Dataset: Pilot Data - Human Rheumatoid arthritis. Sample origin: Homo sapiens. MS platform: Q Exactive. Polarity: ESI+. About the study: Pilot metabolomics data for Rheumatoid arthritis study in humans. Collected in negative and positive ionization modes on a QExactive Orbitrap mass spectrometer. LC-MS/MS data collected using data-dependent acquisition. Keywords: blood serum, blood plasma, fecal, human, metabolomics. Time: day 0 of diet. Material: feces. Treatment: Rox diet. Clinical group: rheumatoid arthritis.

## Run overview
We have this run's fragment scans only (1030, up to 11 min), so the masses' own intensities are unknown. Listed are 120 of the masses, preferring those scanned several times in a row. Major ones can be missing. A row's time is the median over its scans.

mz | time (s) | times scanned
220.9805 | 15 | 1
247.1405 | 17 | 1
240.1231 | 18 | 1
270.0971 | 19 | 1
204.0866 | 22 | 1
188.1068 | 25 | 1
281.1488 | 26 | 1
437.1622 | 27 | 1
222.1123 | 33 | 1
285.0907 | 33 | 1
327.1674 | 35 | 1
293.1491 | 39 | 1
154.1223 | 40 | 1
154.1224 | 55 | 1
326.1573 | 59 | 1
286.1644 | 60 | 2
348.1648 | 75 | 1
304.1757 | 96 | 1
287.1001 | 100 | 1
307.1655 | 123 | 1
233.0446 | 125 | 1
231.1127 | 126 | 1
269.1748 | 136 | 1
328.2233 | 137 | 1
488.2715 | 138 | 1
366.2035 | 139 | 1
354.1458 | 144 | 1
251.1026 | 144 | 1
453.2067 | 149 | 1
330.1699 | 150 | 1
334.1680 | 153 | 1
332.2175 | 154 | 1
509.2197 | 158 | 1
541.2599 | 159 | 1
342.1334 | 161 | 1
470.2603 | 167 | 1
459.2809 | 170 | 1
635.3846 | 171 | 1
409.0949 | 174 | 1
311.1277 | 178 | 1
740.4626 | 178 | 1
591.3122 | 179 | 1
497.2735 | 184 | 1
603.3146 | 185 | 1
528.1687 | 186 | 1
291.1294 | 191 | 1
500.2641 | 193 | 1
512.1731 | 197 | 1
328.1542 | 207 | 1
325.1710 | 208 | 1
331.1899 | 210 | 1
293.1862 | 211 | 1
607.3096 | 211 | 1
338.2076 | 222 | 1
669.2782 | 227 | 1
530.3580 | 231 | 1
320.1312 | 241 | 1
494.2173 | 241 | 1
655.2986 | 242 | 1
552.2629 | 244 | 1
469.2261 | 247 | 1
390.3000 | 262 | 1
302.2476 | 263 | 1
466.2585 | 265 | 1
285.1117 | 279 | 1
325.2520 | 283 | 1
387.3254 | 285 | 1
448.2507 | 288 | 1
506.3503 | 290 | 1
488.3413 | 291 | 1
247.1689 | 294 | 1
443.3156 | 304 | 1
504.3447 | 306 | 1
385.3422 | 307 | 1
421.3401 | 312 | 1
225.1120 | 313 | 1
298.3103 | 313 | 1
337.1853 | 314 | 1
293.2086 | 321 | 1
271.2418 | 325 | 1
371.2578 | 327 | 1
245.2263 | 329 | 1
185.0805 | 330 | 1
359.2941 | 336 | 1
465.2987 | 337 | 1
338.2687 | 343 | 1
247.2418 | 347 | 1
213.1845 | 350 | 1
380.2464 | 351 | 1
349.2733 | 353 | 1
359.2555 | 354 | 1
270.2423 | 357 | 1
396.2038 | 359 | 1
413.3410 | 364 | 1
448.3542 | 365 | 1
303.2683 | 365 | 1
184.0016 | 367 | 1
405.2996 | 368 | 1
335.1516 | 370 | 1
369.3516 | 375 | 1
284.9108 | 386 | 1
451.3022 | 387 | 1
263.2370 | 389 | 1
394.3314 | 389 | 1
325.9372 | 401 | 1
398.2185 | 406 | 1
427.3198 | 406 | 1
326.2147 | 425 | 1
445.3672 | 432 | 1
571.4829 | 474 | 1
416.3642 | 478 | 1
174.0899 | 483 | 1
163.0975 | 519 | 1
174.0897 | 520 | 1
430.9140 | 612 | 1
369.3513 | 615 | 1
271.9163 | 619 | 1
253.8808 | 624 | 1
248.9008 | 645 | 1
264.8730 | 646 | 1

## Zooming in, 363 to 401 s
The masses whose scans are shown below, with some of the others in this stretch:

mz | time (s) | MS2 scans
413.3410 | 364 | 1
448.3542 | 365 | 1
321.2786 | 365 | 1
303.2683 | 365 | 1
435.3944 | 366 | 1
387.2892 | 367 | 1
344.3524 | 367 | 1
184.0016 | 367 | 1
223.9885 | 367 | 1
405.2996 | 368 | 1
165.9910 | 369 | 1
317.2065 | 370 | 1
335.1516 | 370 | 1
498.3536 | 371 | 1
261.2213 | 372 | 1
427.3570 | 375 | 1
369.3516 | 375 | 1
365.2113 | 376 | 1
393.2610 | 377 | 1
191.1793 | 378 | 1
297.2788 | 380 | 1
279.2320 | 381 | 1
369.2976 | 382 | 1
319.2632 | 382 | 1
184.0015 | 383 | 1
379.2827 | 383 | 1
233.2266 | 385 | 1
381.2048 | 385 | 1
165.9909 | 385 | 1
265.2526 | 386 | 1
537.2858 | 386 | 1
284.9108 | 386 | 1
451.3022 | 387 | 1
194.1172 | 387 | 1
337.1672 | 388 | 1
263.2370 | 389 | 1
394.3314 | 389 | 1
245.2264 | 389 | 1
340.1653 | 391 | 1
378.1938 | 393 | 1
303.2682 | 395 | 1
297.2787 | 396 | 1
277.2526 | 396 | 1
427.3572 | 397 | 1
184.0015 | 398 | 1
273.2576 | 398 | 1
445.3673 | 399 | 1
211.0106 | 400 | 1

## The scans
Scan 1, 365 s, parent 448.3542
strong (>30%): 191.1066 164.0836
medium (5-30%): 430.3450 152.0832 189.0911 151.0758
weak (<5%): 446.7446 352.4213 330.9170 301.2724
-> Tentative formulas, best first: C24H51NO4P+ 0.61; C26H46N3O3+ 0.10. Top candidate: [M+H]+ of C24H50NO4P. Neutral losses: H2O to 430.3450. Fragments with one fitting formula: 151.0758 C9H11O2+.

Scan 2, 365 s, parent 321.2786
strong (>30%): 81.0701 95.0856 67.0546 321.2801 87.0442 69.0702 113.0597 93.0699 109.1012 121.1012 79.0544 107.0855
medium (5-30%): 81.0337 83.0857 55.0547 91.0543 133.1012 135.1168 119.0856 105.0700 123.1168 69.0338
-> The ion is C21H37O2+.
Assigned peaks:
  55.0547 C4H7+
  67.0546 C5H7+
  69.0338 C4H5O+
  69.0702 C5H9+
  79.0544 C6H7+
  81.0337 C5H5O+
  81.0701 C6H9+
  83.0857 C6H11+
  87.0442 C4H7O2+
  91.0543 C7H7+
  93.0699 C7H9+
  95.0856 C7H11+
  105.0700 C8H9+
  107.0855 C8H11+
  109.1012 C8H13+
  113.0597 C6H9O2+
  119.0856 C9H11+
  121.1012 C9H13+
  123.1168 C9H15+
  133.1012 C10H13+
  135.1168 C10H15+
  321.2801 C21H37O2+ precursor

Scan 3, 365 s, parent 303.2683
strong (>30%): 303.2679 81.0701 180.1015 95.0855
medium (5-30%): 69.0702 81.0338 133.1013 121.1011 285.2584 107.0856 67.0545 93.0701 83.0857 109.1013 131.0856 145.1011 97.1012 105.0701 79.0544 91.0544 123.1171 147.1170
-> The ion is C21H35O+.
Assigned peaks:
  67.0545 C5H7+
  69.0702 C5H9+
  79.0544 C6H7+
  81.0338 C5H5O+
  81.0701 C6H9+
  83.0857 C6H11+
  91.0544 C7H7+
  93.0701 C7H9+
  95.0855 C7H11+
  97.1012 C7H13+
  105.0701 C8H9+
  107.0856 C8H11+
  109.1013 C8H13+
  121.1011 C9H13+
  123.1171 C9H15+
  131.0856 C10H11+
  133.1013 C10H13+
  145.1011 C11H13+
  147.1170 C11H15+
  285.2584 C21H33+
  303.2679 C21H35O+ precursor

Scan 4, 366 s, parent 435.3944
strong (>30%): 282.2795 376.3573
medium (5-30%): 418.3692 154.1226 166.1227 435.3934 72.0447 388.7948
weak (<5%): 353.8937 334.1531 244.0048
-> Best ion formula, uncertain: C27H51N2O2+.
Assigned peaks:
  72.0447 C3H6NO+
  154.1226 C9H16NO+
  166.1227 C10H16NO+
  282.2795 C18H36NO+
  376.3573 C25H46NO+
  418.3692 C27H48NO2+
  435.3934 C27H51N2O2+ precursor

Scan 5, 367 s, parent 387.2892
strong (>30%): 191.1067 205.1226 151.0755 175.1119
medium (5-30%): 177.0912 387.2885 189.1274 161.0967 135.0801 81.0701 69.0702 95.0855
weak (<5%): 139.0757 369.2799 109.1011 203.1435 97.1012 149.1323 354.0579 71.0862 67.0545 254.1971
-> Best ion formula, uncertain: C25H39O3+.
Assigned peaks:
  69.0702 C5H9+
  81.0701 C6H9+
  95.0855 C7H11+
  135.0801 C9H11O+
  139.0757 C8H11O2+
  151.0755 C9H11O2+
  161.0967 C11H13O+
  175.1119 C12H15O+
  177.0912 C11H13O2+
  189.1274 C13H17O+
  191.1067 C12H15O2+
  205.1226 C13H17O2+
  387.2885 C25H39O3+ precursor

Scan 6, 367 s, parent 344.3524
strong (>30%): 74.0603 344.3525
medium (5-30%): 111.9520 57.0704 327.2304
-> Best ion formula, uncertain: C21H46NO2+.
Assigned peaks:
  57.0704 C4H9+
  74.0603 C3H8NO+
  344.3525 C21H46NO2+ precursor

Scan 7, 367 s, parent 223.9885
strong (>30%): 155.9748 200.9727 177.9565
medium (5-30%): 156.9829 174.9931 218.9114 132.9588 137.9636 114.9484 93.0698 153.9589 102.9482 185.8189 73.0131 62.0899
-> Reads as inorganic or metal-containing ion.

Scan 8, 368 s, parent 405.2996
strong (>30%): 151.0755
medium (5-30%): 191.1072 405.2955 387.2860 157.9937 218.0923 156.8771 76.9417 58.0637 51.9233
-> Best ion formula, uncertain: C25H41O4+. Another ion of the same compound would help confirm this.
Assigned peaks:
  151.0755 C9H11O2+
  191.1072 C12H15O2+
  405.2955 C25H41O4+ precursor

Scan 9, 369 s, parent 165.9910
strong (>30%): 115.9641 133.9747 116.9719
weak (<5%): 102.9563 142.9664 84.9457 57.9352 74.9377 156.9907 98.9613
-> Reads as inorganic or metal-containing ion.

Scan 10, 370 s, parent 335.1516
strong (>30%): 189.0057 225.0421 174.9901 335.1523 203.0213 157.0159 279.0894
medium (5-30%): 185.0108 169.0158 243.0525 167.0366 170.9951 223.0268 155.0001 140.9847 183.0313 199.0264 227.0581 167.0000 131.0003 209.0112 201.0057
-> Reads as nickel adduct ion (NiC16H27N3O+).

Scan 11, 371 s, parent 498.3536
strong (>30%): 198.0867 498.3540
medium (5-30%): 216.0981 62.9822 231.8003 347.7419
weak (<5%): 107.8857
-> Tentative formulas, best first: C26H48N3O6+ 0.27.

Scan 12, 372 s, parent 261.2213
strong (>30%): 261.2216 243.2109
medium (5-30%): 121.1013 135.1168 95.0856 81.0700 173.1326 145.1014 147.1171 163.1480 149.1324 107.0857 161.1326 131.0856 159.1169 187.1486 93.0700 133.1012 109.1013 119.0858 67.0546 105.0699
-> Tentatively the lipid FA 18:3 (C18H30O2, [M+H-H2O]+).
Assigned peaks:
  67.0546 C5H7+
  81.0700 C6H9+
  93.0700 C7H9+
  95.0856 C7H11+
  105.0699 C8H9+
  107.0857 C8H11+
  109.1013 C8H13+
  119.0858 C9H11+
  121.1013 C9H13+
  131.0856 C10H11+
  133.1012 C10H13+
  135.1168 C10H15+
  145.1014 C11H13+
  147.1171 C11H15+
  149.1324 C11H17+
  159.1169 C12H15+
  161.1326 C12H17+
  163.1480 C12H19+
  173.1326 C13H17+
  187.1486 C14H19+
  243.2109 C18H27+
  261.2216 C18H29O+ precursor

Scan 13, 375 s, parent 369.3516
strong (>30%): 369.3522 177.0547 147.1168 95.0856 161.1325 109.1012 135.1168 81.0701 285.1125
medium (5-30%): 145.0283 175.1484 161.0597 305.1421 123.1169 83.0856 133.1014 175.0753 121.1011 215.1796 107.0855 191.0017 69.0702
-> Best ion formula, uncertain: C27H45+. Likely class: Steroids and steroid derivatives.
Assigned peaks:
  69.0702 C5H9+
  81.0701 C6H9+
  83.0856 C6H11+
  95.0856 C7H11+
  107.0855 C8H11+
  109.1012 C8H13+
  121.1011 C9H13+
  123.1169 C9H15+
  133.1014 C10H13+
  135.1168 C10H15+
  147.1168 C11H15+
  161.1325 C12H17+
  175.1484 C13H19+
  215.1796 C16H23+
  369.3522 C27H45+ precursor
Structure candidates for C27H46O [M+H-H2O]+, most likely first:
  Cholesterol, CC(C)CCCC(C)C1CCC2C3CC=C4CC(O)CCC4(C)C3CCC12C (28%)
  5alpha-cholest-7-en-3beta-ol, CC(C)CCCC(C)C1CCC2C3=CCC4CC(O)CCC4(C)C3CCC21C (4%)
  none of these (68%)

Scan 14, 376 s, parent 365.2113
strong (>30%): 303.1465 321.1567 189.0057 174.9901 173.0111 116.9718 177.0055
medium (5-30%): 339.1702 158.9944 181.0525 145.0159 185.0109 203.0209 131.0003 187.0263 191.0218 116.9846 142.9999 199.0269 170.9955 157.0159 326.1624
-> Best ion formula, uncertain: C24H29O3+. A better scan would help confirm this. Much of the strong signal is not assigned to this ion.

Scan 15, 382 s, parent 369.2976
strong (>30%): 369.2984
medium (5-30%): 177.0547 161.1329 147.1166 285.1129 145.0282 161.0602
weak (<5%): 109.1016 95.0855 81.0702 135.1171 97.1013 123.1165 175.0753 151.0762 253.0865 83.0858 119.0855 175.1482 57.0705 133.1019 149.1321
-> Fragments with one fitting formula: 161.1329 C12H17+, 149.1321 C11H17+, 147.1166 C11H15+, 135.1171 C10H15+, 123.1165 C9H15+, 119.0855 C9H11+, 109.1016 C8H13+, 97.1013 C7H13+, 95.0855 C7H11+, 83.0858 C6H11+, 81.0702 C6H9+.

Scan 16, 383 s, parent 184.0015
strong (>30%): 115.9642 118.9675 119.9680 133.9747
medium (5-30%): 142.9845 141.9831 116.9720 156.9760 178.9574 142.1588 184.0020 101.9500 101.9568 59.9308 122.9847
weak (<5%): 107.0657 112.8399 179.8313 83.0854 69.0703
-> Reads as inorganic or metal-containing ion.

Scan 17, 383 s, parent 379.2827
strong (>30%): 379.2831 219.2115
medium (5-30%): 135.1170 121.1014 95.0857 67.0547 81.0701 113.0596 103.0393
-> Best ion formula, uncertain: C21H40NaO4+. Another ion of the same compound would help confirm this.
Assigned peaks:
  67.0547 C5H7+
  81.0701 C6H9+
  95.0857 C7H11+
  103.0393 C4H7O3+
  113.0596 C6H9O2+
  121.1014 C9H13+
  135.1170 C10H15+
  219.2115 C16H27+
  379.2831 C21H40NaO4+ precursor

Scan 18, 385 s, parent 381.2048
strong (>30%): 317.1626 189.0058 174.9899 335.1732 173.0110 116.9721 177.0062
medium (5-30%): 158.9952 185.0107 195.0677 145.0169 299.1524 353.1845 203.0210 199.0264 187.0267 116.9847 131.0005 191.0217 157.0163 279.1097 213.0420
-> No annotation.

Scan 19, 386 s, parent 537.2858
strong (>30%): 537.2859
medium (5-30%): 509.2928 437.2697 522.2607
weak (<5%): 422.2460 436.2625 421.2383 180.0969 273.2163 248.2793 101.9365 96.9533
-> C33H37N4O3+; most likely C33H36N4O3 as [M+H]+. No structure assigned. Likely class: Tetrapyrroles and derivatives.
Assigned peaks:
  421.2383 C28H29N4+
  422.2460 C28H30N4+•
  436.2625 C31H34NO+
  437.2697 C29H33N4+
  509.2928 C32H37N4O2+
  522.2607 C32H34N4O3+•
  537.2859 C33H37N4O3+ precursor
Structure candidates for C33H36N4O3 [M+H]+, most likely first:
  C=Cc1c(C)c2[nH]c1=CC1=NC(=Cc3[nH]c4c(c3C)C(=O)OC(=O)C4C3N=C(C=2)C(C)C3CCC)C(CC)=C1C (13%)
  C=Cc1c(C)c2cc3nc(c(C)c4nc(cc5[nH]c(cc1[nH]2)c(C)c5CC)C(C)=C4)C(CCC(=O)OC=O)C3C (10%)
  C=Cc1c2[nH]c(c1C)C=C1NC(=C3CC(=O)OC(=O)c4c3[nH]c(c4C)C=c3[nH]c(c(C)c3CC)=C2)C(CC)C1C (4%)
  none of these (73%)

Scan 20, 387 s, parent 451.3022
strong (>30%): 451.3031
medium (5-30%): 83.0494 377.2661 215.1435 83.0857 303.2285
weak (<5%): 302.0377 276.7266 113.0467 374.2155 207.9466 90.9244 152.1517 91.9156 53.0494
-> Fragments with one fitting formula: 83.0857 C6H11+, 83.0494 C5H7O+.

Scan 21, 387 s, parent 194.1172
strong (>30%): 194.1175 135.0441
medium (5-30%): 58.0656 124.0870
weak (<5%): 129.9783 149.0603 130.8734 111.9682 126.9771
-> [M]+ of C11H16NO2; best candidate, uncertain: (4-carboxyphenyl)methyl-trimethylazanium, C[N+](C)(C)Cc1ccc(C(=O)O)cc1.
Assigned peaks:
  58.0656 C3H8N+
  135.0441 C8H7O2+
  194.1175 C11H16NO2+ precursor
Structure candidates for C11H16NO2 [M]+, most likely first:
  (4-carboxyphenyl)methyl-trimethylazanium, C[N+](C)(C)Cc1ccc(C(=O)O)cc1 (57%)
  (3-carboxyphenyl)methyl-trimethylazanium, C[N+](C)(C)Cc1cccc(C(=O)O)c1 (6%)
  none of these (37%)

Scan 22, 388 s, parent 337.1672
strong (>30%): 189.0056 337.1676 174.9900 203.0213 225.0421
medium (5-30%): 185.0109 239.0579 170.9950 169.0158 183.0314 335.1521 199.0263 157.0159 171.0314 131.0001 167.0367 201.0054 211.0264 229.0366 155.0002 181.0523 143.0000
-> Reads as metal adduct ion.

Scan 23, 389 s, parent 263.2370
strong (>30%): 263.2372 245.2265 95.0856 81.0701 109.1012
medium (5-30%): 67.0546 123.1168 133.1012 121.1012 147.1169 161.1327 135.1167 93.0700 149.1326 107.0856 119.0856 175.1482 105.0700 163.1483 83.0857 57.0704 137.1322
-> The ion is C18H31O+. Likely class: Fatty Acyls.
Assigned peaks:
  57.0704 C4H9+
  67.0546 C5H7+
  81.0701 C6H9+
  83.0857 C6H11+
  93.0700 C7H9+
  95.0856 C7H11+
  105.0700 C8H9+
  107.0856 C8H11+
  109.1012 C8H13+
  119.0856 C9H11+
  121.1012 C9H13+
  123.1168 C9H15+
  133.1012 C10H13+
  135.1167 C10H15+
  137.1322 C10H17+
  147.1169 C11H15+
  149.1326 C11H17+
  161.1327 C12H17+
  163.1483 C12H19+
  175.1482 C13H19+
  245.2265 C18H29+
  263.2372 C18H31O+ precursor

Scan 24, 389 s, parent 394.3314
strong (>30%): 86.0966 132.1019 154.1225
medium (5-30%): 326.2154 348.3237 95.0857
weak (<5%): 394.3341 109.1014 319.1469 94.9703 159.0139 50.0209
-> Likely the lipid FA 18:2 amide of leucine (C24H43NO3, [M+H]+).
Assigned peaks:
  86.0966 C5H12N+
  95.0857 C7H11+
  109.1014 C8H13+
  132.1019 C6H14NO2+
  154.1225 C9H16NO+
  394.3341 C24H44NO3+ precursor

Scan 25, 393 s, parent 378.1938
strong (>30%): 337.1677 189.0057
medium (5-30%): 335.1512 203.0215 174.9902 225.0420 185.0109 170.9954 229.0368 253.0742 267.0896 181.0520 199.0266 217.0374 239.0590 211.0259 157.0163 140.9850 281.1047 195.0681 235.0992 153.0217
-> Reads as metal adduct ion.

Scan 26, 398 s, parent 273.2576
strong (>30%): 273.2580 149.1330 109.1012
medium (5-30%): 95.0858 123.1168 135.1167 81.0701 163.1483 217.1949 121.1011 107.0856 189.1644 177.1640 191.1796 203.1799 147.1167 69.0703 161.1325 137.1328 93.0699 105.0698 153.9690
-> The ion is C20H33+.
Assigned peaks:
  69.0703 C5H9+
  81.0701 C6H9+
  93.0699 C7H9+
  95.0858 C7H11+
  105.0698 C8H9+
  107.0856 C8H11+
  109.1012 C8H13+
  121.1011 C9H13+
  123.1168 C9H15+
  135.1167 C10H15+
  137.1328 C10H17+
  147.1167 C11H15+
  149.1330 C11H17+
  161.1325 C12H17+
  163.1483 C12H19+
  177.1640 C13H21+
  189.1644 C14H21+
  191.1796 C14H23+
  203.1799 C15H23+
  217.1949 C16H25+
  273.2580 C20H33+ precursor

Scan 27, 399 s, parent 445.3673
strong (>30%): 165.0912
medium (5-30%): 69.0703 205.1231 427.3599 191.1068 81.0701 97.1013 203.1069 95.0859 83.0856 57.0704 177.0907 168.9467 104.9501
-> The ion is C29H49O3+. Likely class: Prenol lipids.
Assigned peaks:
  57.0704 C4H9+
  69.0703 C5H9+
  81.0701 C6H9+
  83.0856 C6H11+
  95.0859 C7H11+
  97.1013 C7H13+
  165.0912 C10H13O2+
  177.0907 C11H13O2+
  191.1068 C12H15O2+
  203.1069 C13H15O2+
  205.1231 C13H17O2+

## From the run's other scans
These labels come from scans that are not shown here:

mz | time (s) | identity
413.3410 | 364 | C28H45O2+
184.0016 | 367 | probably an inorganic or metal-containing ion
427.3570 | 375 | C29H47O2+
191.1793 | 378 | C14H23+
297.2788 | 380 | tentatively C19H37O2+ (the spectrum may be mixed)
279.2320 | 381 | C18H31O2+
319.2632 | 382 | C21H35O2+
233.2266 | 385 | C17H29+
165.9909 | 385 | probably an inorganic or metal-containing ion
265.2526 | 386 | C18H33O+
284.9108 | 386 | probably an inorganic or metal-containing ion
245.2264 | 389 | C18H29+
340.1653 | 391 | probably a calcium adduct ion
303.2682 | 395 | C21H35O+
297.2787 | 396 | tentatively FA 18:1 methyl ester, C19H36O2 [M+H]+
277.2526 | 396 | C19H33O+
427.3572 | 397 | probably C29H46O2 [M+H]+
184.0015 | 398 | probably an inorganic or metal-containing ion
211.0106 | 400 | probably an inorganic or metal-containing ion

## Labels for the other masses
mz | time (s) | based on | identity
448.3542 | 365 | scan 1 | unlabelled
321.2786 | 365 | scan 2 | C21H37O2+
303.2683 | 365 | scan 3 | C21H35O+
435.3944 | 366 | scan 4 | tentatively C27H51N2O2+
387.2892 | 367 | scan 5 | tentatively C25H39O3+
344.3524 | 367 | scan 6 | tentatively C21H46NO2+
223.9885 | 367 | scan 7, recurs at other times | probably an inorganic or metal-containing ion (perhaps background, or a peak's tail)
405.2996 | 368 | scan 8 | tentatively C25H41O4+
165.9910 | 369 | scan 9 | probably an inorganic or metal-containing ion
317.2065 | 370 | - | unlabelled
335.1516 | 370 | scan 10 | probably a nickel adduct ion
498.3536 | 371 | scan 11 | unlabelled
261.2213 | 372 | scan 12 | tentatively FA 18:3, C18H30O2 [M+H-H2O]+
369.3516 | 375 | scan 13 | tentatively C27H45+
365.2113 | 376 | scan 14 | tentatively C24H29O3+ (the spectrum may be mixed)
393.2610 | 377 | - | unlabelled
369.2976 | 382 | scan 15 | unlabelled
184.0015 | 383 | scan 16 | probably an inorganic or metal-containing ion
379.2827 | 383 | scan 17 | tentatively C21H40NaO4+
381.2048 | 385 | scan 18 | unlabelled
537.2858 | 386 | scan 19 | probably C33H36N4O3 [M+H]+
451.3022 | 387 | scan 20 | unlabelled
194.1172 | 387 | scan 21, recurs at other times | tentatively (4-carboxyphenyl)methyl-trimethylazanium, C11H16NO2 [M]+, usually a lab contaminant (perhaps background, or a peak's tail)
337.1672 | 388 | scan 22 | probably a metal adduct ion
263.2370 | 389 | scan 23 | C18H31O+
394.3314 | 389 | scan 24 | likely FA 18:2 amide of leucine, C24H43NO3 [M+H]+
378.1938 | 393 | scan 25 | probably a metal adduct ion
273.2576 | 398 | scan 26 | C20H33+
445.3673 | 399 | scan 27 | C29H49O3+